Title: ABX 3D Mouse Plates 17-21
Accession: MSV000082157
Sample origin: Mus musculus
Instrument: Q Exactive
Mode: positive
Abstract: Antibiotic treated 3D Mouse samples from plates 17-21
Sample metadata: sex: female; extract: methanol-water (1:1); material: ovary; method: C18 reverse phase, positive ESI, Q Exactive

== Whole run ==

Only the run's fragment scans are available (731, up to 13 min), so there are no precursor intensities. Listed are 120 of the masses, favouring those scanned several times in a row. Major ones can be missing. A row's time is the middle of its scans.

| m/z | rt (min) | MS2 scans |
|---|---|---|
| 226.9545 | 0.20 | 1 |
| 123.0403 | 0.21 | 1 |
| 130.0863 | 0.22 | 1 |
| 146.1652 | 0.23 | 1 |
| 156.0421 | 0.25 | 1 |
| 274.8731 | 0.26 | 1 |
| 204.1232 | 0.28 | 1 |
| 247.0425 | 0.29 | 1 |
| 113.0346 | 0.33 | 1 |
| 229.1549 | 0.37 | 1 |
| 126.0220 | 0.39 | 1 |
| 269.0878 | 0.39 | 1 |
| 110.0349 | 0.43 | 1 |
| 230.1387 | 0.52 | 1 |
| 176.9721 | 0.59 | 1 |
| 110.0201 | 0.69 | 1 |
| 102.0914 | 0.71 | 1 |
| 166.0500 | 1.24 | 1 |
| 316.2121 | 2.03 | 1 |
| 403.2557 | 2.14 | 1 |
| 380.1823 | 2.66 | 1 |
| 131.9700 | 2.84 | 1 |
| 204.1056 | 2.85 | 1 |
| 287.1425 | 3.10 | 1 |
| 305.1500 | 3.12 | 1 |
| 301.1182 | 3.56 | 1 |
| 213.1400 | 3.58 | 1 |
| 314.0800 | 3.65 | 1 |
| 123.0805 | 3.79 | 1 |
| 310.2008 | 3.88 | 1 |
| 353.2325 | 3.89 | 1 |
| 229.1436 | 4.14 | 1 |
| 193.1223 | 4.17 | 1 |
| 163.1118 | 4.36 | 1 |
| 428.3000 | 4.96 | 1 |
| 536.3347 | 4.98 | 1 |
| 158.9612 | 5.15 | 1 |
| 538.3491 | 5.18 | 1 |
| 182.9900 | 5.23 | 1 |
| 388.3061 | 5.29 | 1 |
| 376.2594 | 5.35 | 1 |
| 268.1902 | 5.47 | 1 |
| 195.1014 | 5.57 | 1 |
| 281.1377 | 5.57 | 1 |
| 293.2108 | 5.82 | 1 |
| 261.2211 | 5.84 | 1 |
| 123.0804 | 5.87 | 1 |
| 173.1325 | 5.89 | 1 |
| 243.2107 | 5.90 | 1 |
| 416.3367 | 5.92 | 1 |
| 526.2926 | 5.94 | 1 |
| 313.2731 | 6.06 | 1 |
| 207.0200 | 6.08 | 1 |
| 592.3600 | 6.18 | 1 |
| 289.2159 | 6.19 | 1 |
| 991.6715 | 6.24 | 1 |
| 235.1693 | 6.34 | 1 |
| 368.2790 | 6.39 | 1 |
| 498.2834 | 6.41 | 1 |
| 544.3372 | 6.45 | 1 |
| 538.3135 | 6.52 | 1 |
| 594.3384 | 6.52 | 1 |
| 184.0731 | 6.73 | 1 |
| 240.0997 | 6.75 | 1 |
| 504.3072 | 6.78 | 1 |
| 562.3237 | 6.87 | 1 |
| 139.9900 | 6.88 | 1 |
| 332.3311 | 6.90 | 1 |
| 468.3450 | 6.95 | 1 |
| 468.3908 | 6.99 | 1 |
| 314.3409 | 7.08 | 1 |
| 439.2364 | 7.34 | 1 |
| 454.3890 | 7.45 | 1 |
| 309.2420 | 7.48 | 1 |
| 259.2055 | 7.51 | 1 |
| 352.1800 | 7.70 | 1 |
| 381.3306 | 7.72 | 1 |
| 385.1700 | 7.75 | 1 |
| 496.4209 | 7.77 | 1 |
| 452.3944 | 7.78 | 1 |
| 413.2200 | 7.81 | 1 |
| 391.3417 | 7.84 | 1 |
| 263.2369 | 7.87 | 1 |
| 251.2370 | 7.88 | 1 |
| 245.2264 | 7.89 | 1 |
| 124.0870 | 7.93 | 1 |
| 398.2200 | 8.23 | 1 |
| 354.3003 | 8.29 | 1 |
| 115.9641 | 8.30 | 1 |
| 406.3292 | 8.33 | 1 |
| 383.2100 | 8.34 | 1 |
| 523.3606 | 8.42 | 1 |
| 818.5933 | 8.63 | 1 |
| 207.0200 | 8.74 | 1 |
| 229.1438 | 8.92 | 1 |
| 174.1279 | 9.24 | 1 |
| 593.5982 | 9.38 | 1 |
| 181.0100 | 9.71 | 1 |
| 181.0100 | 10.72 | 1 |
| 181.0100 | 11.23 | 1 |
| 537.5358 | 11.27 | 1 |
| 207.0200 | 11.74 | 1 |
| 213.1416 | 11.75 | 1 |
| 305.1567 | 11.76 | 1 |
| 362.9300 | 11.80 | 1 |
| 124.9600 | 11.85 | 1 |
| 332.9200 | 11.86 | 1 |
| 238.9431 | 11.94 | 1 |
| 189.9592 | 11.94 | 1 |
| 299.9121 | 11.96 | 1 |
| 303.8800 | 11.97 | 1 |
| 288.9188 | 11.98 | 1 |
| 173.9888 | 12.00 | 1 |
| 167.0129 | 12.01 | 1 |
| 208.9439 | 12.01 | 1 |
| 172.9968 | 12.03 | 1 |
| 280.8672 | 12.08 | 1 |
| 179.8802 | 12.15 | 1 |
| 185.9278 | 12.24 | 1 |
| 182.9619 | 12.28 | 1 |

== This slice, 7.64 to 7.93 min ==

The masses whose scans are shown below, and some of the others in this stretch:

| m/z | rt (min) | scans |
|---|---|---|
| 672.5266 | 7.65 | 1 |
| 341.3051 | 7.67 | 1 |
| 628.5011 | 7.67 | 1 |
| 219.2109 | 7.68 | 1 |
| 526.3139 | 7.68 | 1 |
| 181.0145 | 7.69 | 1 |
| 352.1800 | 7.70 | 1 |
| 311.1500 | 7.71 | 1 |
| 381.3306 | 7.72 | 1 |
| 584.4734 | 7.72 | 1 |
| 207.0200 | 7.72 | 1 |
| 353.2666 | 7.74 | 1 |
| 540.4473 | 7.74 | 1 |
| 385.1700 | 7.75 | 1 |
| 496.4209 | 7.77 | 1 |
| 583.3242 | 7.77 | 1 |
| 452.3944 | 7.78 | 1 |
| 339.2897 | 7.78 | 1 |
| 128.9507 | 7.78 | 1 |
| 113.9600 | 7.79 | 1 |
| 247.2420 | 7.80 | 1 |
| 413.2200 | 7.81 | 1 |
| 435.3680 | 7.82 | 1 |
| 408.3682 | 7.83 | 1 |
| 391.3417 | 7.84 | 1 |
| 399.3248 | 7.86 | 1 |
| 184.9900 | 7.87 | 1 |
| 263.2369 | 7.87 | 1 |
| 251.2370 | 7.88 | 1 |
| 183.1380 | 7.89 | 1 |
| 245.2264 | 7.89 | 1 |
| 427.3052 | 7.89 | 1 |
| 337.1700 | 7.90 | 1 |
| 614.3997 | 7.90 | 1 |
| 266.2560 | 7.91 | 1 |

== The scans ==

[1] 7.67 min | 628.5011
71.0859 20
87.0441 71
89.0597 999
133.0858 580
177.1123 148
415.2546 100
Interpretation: [M+NH4]+ of C32H66O10; a weak lead is CCCCCCCCCCCCCCOCCOCCOCCOCCOCCOCCOCCOCCOCCO or something close to it. Confidence 0.66. Likely class: Organooxygen compounds.
Fragment ions:
- 87.0441 = C4H7O2+
- 89.0597 = C4H9O2+
- 133.0858 = C6H13O3+
- 177.1123 = C8H17O4+
- 415.2546 = C18H39O10+

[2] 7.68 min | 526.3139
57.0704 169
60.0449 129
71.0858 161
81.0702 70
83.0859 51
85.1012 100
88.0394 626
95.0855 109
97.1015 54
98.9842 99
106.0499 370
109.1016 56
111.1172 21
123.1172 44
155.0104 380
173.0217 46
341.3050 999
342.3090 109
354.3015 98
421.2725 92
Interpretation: Tentatively the lipid LPS 18:0 (C24H48NO9P, [M+H]+). Confidence 0.70.
Fragment ions:
- 57.0704 = C4H9+
- 60.0449 = C2H6NO+
- 71.0858 = C5H11+
- 81.0702 = C6H9+
- 83.0859 = C6H11+
- 85.1012 = C6H13+
- 88.0394 = C3H6NO2+
- 95.0855 = C7H11+
- 97.1015 = C7H13+
- 98.9842 = H4O4P+
- 106.0499 = C3H8NO3+
- 109.1016 = C8H13+
- 123.1172 = C9H15+
- 155.0104 = C3H8O5P+
- 173.0217 = C3H10O6P+
- 341.3050 = C21H41O3+
- 354.3015 = C21H40NO3+
- 421.2725 = C21H42O6P+

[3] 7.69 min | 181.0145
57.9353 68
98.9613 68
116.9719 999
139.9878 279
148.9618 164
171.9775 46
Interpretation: Likely inorganic or metal-containing ion. Confidence 0.80.

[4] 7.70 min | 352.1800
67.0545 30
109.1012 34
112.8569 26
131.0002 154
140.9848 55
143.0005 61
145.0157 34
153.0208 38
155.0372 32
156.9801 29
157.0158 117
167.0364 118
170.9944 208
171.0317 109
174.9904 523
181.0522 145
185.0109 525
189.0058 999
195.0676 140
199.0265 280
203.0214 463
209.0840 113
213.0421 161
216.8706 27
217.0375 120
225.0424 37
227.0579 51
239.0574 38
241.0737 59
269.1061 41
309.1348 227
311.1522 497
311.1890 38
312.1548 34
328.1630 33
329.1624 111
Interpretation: Likely metal adduct ion. Confidence 0.76.

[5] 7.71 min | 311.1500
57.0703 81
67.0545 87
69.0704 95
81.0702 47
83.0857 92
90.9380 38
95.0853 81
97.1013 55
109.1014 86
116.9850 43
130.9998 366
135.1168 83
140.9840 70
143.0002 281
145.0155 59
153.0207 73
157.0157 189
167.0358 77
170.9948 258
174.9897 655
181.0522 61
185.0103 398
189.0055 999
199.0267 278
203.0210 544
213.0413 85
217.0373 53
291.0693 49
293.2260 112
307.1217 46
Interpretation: By mass alone: 135.1168 C10H15+, 109.1014 C8H13+, 97.1013 C7H13+, 95.0853 C7H11+, 83.0857 C6H11+, 69.0704 C5H9+, 67.0545 C5H7+, 57.0703 C4H9+.

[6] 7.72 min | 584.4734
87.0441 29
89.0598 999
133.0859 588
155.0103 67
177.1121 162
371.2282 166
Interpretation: [M+NH4]+ of C30H62O9; a weak lead is CCCCCCCCCCCCCCOCCOCCOCCOCCOCCOCCOCCOCCO or something close to it. Confidence 0.60.
Fragment ions:
- 89.0598 = C4H9O2+
- 133.0859 = C6H13O3+
- 177.1121 = C8H17O4+
- 371.2282 = C16H35O9+

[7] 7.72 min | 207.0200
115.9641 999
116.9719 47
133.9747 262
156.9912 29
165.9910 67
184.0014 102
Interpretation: Likely inorganic or metal-containing ion. A better scan would help confirm this. Confidence 0.78.

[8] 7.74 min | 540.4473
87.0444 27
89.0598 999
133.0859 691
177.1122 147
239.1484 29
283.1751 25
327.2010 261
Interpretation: [M+NH4]+ of C28H58O8; a weak lead is CCCCCCCCCCCCCCOCCOCCOCCOCCOCCOCCOCCO or something close to it. Confidence 0.61. Likely class: Organooxygen compounds.
Fragment ions:
- 327.2010 = C14H31O8+

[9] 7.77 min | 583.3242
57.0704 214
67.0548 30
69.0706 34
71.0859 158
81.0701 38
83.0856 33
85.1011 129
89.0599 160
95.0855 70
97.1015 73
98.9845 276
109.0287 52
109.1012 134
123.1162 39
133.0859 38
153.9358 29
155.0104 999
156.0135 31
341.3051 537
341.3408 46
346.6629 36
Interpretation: Probably LPI 18:0, C27H53O12P, as [M+H-H2O]+. Confidence 0.81.
Fragment ions:
- 57.0704 = C4H9+
- 71.0859 = C5H11+
- 85.1011 = C6H13+
- 89.0599 = C4H9O2+
- 95.0855 = C7H11+
- 97.1015 = C7H13+
- 98.9845 = H4O4P+
- 109.0287 = C6H5O2+
- 109.1012 = C8H13+
- 155.0104 = C3H8O5P+
- 341.3051 = C21H41O3+
- 341.3408 = C22H45O2+

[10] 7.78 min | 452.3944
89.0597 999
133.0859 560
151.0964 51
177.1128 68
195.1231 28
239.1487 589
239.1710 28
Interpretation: Likely CCCCCCCCCCCCCCOCCOCCOCCOCCOCCO or a close isomer (C24H50O6, [M+NH4]+). Confidence 0.75. Likely class: Organooxygen compounds.
Fragment ions:
- 151.0964 = C6H15O4+
- 239.1487 = C10H23O6+

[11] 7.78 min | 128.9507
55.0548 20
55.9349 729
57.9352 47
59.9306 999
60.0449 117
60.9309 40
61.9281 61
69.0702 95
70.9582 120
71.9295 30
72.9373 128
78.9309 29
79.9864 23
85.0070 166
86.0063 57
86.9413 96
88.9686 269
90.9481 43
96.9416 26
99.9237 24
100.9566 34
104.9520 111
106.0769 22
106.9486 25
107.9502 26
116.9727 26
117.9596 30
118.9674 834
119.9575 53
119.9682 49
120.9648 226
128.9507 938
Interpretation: Likely inorganic or metal-containing ion. Confidence 0.80.

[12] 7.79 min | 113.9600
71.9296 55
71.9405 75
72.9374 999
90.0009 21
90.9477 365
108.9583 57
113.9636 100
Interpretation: Likely inorganic or metal-containing ion. Confidence 0.80.

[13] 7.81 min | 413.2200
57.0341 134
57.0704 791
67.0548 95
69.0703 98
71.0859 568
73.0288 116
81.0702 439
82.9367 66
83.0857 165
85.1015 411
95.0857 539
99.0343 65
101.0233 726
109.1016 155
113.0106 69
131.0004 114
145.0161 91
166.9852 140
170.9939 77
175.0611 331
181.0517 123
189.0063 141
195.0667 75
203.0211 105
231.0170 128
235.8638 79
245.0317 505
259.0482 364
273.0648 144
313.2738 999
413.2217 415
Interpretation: By mass alone: 109.1016 C8H13+, 101.0233 C4H5O3+, 95.0857 C7H11+, 85.1015 C6H13+, 83.0857 C6H11+, 81.0702 C6H9+, 73.0288 C3H5O2+, 71.0859 C5H11+, 69.0703 C5H9+, 67.0548 C5H7+, 57.0704 C4H9+, 57.0341 C3H5O+.

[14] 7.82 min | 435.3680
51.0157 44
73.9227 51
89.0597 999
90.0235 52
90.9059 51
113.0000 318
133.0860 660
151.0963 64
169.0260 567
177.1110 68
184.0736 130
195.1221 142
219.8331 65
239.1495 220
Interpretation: Comes out with scan 10, and together they fit one molecule, C24H50O6, as [M+NH4]+ there and [M+H]+ here. Likely CCCCCCCCCCCCCCOCCOCCOCCOCCOCCO or a close isomer (C24H50O6, [M+H]+). Confidence 0.70. Likely class: Organooxygen compounds.
Fragment ions:
- 151.0963 = C6H15O4+
- 195.1221 = C8H19O5+
- 239.1495 = C10H23O6+

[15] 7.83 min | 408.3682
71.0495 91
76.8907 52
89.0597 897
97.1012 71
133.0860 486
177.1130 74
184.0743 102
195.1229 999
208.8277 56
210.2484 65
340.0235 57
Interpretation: [M+NH4]+ of C22H46O5; a weak lead is 2-[2-[2-(2-tetradecoxyethoxy)ethoxy]ethoxy]ethanol, CCCCCCCCCCCCCCOCCOCCOCCOCCO or something close to it. Confidence 0.62.
Fragment ions:
- 71.0495 = C4H7O+
- 97.1012 = C7H13+
- 195.1229 = C8H19O5+

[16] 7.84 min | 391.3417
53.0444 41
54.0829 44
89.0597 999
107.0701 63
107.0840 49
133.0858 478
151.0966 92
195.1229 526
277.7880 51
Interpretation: Appears at about the same time as scan 15, and the two masses fit one molecule, C22H46O5, as [M+NH4]+ there and [M+H]+ here. Likely 2-[2-[2-(2-tetradecoxyethoxy)ethoxy]ethoxy]ethanol, CCCCCCCCCCCCCCOCCOCCOCCOCCO or a close isomer (C22H46O5, [M+H]+). Confidence 0.72. Likely class: Organooxygen compounds.
Fragment ions:
- 107.0701 = C4H11O3+
- 151.0966 = C6H15O4+
- 195.1229 = C8H19O5+

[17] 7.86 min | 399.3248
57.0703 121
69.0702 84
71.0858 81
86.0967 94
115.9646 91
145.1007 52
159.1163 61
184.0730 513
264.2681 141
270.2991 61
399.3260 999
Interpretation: By mass alone: 159.1163 C12H15+, 145.1007 C11H13+, 86.0967 C5H12N+, 71.0858 C5H11+, 69.0702 C5H9+, 57.0703 C4H9+.

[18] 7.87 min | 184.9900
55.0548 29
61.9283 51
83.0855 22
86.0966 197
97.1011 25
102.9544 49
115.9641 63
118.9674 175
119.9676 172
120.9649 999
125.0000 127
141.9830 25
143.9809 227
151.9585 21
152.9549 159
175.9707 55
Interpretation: Likely inorganic or metal-containing ion. Confidence 0.80.

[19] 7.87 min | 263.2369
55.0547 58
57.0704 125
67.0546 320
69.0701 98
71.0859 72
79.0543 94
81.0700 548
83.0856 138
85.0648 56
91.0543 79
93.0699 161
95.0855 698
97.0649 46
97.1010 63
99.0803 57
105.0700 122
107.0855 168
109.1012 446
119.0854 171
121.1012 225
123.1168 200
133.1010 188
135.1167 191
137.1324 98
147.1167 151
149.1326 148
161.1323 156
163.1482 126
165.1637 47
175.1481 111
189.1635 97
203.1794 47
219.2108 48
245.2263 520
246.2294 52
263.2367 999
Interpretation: Ion formula C18H31O+; adduct and structure open. Confidence 1.00. Likely class: Fatty Acyls.
Fragment ions:
- 55.0547 = C4H7+
- 57.0704 = C4H9+
- 67.0546 = C5H7+
- 69.0701 = C5H9+
- 71.0859 = C5H11+
- 79.0543 = C6H7+
- 81.0700 = C6H9+
- 83.0856 = C6H11+
- 85.0648 = C5H9O+
- 91.0543 = C7H7+
- 93.0699 = C7H9+
- 95.0855 = C7H11+
- 97.0649 = C6H9O+
- 97.1010 = C7H13+
- 99.0803 = C6H11O+
- 105.0700 = C8H9+
- 107.0855 = C8H11+
- 109.1012 = C8H13+
- 119.0854 = C9H11+
- 121.1012 = C9H13+
- 123.1168 = C9H15+
- 133.1010 = C10H13+
- 135.1167 = C10H15+
- 137.1324 = C10H17+
- 147.1167 = C11H15+
- 149.1326 = C11H17+
- 161.1323 = C12H17+
- 163.1482 = C12H19+
- 165.1637 = C12H21+ (C6H10O lost)
- 175.1481 = C13H19+ (C5H12O lost)
- 189.1635 = C14H21+ (C4H10O lost)
- 203.1794 = C15H23+ (C3H8O lost)
- 219.2108 = C16H27+ (C2H4O lost)
- 245.2263 = C18H29+ (H2O lost)
- 263.2367 = C18H31O+ precursor

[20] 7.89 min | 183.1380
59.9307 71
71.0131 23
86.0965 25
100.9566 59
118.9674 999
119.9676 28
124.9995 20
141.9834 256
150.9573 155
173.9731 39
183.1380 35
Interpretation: Ion formula C11H19O2+; adduct and structure open. A better scan would help confirm this. Much of the strong signal is not assigned to this ion.

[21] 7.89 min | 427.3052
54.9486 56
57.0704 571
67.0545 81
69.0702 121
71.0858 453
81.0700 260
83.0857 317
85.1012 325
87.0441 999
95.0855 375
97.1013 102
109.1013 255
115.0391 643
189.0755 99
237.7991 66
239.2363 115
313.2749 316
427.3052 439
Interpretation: Ion formula probably C24H43O6+.
Fragment ions:
- 57.0704 = C4H9+
- 67.0545 = C5H7+
- 69.0702 = C5H9+
- 71.0858 = C5H11+
- 81.0700 = C6H9+
- 83.0857 = C6H11+
- 85.1012 = C6H13+
- 87.0441 = C4H7O2+
- 95.0855 = C7H11+
- 97.1013 = C7H13+
- 109.1013 = C8H13+
- 115.0391 = C5H7O3+
- 189.0755 = C8H13O5+
- 239.2363 = C16H31O+
- 313.2749 = C19H37O3+
- 427.3052 = C24H43O6+ precursor

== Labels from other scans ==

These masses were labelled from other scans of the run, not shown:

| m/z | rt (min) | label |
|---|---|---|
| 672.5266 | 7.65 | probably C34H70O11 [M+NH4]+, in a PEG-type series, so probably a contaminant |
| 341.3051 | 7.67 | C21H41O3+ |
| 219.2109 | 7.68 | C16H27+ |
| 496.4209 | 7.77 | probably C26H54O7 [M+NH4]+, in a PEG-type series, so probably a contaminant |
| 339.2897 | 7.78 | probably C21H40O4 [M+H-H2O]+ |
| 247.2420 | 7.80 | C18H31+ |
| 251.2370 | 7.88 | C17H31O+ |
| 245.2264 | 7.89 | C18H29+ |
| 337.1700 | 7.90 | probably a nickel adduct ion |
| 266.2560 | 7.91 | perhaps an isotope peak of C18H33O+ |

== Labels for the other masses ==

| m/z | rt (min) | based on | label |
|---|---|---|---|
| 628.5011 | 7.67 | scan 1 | tentatively CCCCCCCCCCCCCCOCCOCCOCCOCCOCCOCCOCCOCCOCCO or an isomer, C32H66O10 [M+NH4]+, usually a lab contaminant |
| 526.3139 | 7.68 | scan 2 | tentatively LPS 18:0, C24H48NO9P [M+H]+ |
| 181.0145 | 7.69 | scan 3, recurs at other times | probably an inorganic or metal-containing ion (perhaps background, or a peak's tail) |
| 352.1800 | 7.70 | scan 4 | probably a metal adduct ion |
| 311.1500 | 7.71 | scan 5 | unknown |
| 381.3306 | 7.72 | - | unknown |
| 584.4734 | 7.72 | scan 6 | tentatively CCCCCCCCCCCCCCOCCOCCOCCOCCOCCOCCOCCOCCO or an isomer, C30H62O9 [M+NH4]+, usually a lab contaminant |
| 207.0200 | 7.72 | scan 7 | probably an inorganic or metal-containing ion |
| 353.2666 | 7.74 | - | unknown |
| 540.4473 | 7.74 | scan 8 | tentatively CCCCCCCCCCCCCCOCCOCCOCCOCCOCCOCCOCCO or an isomer, C28H58O8 [M+NH4]+, usually a lab contaminant |
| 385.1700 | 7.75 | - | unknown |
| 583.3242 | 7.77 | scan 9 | likely LPI 18:0, C27H53O12P [M+H-H2O]+ |
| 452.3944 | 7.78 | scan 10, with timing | probably [M+NH4]+ of the molecule that gives 435.3680 (likely CCCCCCCCCCCCCCOCCOCCOCCOCCOCCO or an isomer), usually a lab contaminant |
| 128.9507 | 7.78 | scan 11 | probably an inorganic or metal-containing ion |
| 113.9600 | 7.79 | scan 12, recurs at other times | probably an inorganic or metal-containing ion (perhaps background, or a peak's tail) |
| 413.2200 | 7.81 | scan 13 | unknown |
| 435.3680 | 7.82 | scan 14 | likely CCCCCCCCCCCCCCOCCOCCOCCOCCOCCO or an isomer, C24H50O6 [M+H]+, usually a lab contaminant |
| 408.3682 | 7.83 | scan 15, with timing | probably [M+NH4]+ of the molecule that gives 391.3417 (C22H46O5), usually a lab contaminant |
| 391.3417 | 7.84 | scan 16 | likely 2-[2-[2-(2-tetradecoxyethoxy)ethoxy]ethoxy]ethanol or an isomer, C22H46O5 [M+H]+, usually a lab contaminant |
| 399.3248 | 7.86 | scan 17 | unknown |
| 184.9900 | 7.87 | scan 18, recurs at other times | probably an inorganic or metal-containing ion (perhaps background, or a peak's tail) |
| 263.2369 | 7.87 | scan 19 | C18H31O+ |
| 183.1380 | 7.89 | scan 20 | probably C11H19O2+ (the spectrum may be mixed) |
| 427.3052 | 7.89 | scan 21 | tentatively C24H43O6+ |
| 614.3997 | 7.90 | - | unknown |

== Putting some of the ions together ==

- At 7.82 min, 2 masses probably come from one molecule, likely CCCCCCCCCCCCCCOCCOCCOCCOCCOCCO or an isomer (C24H50O6), usually a lab contaminant: 435.3680 [M+H]+ and 452.3944 [M+NH4]+.
- At 7.84 min, 2 masses probably come from one molecule, likely 2-[2-[2-(2-tetradecoxyethoxy)ethoxy]ethoxy]ethanol or an isomer (C22H46O5), usually a lab contaminant: 391.3417 [M+H]+ and 408.3682 [M+NH4]+.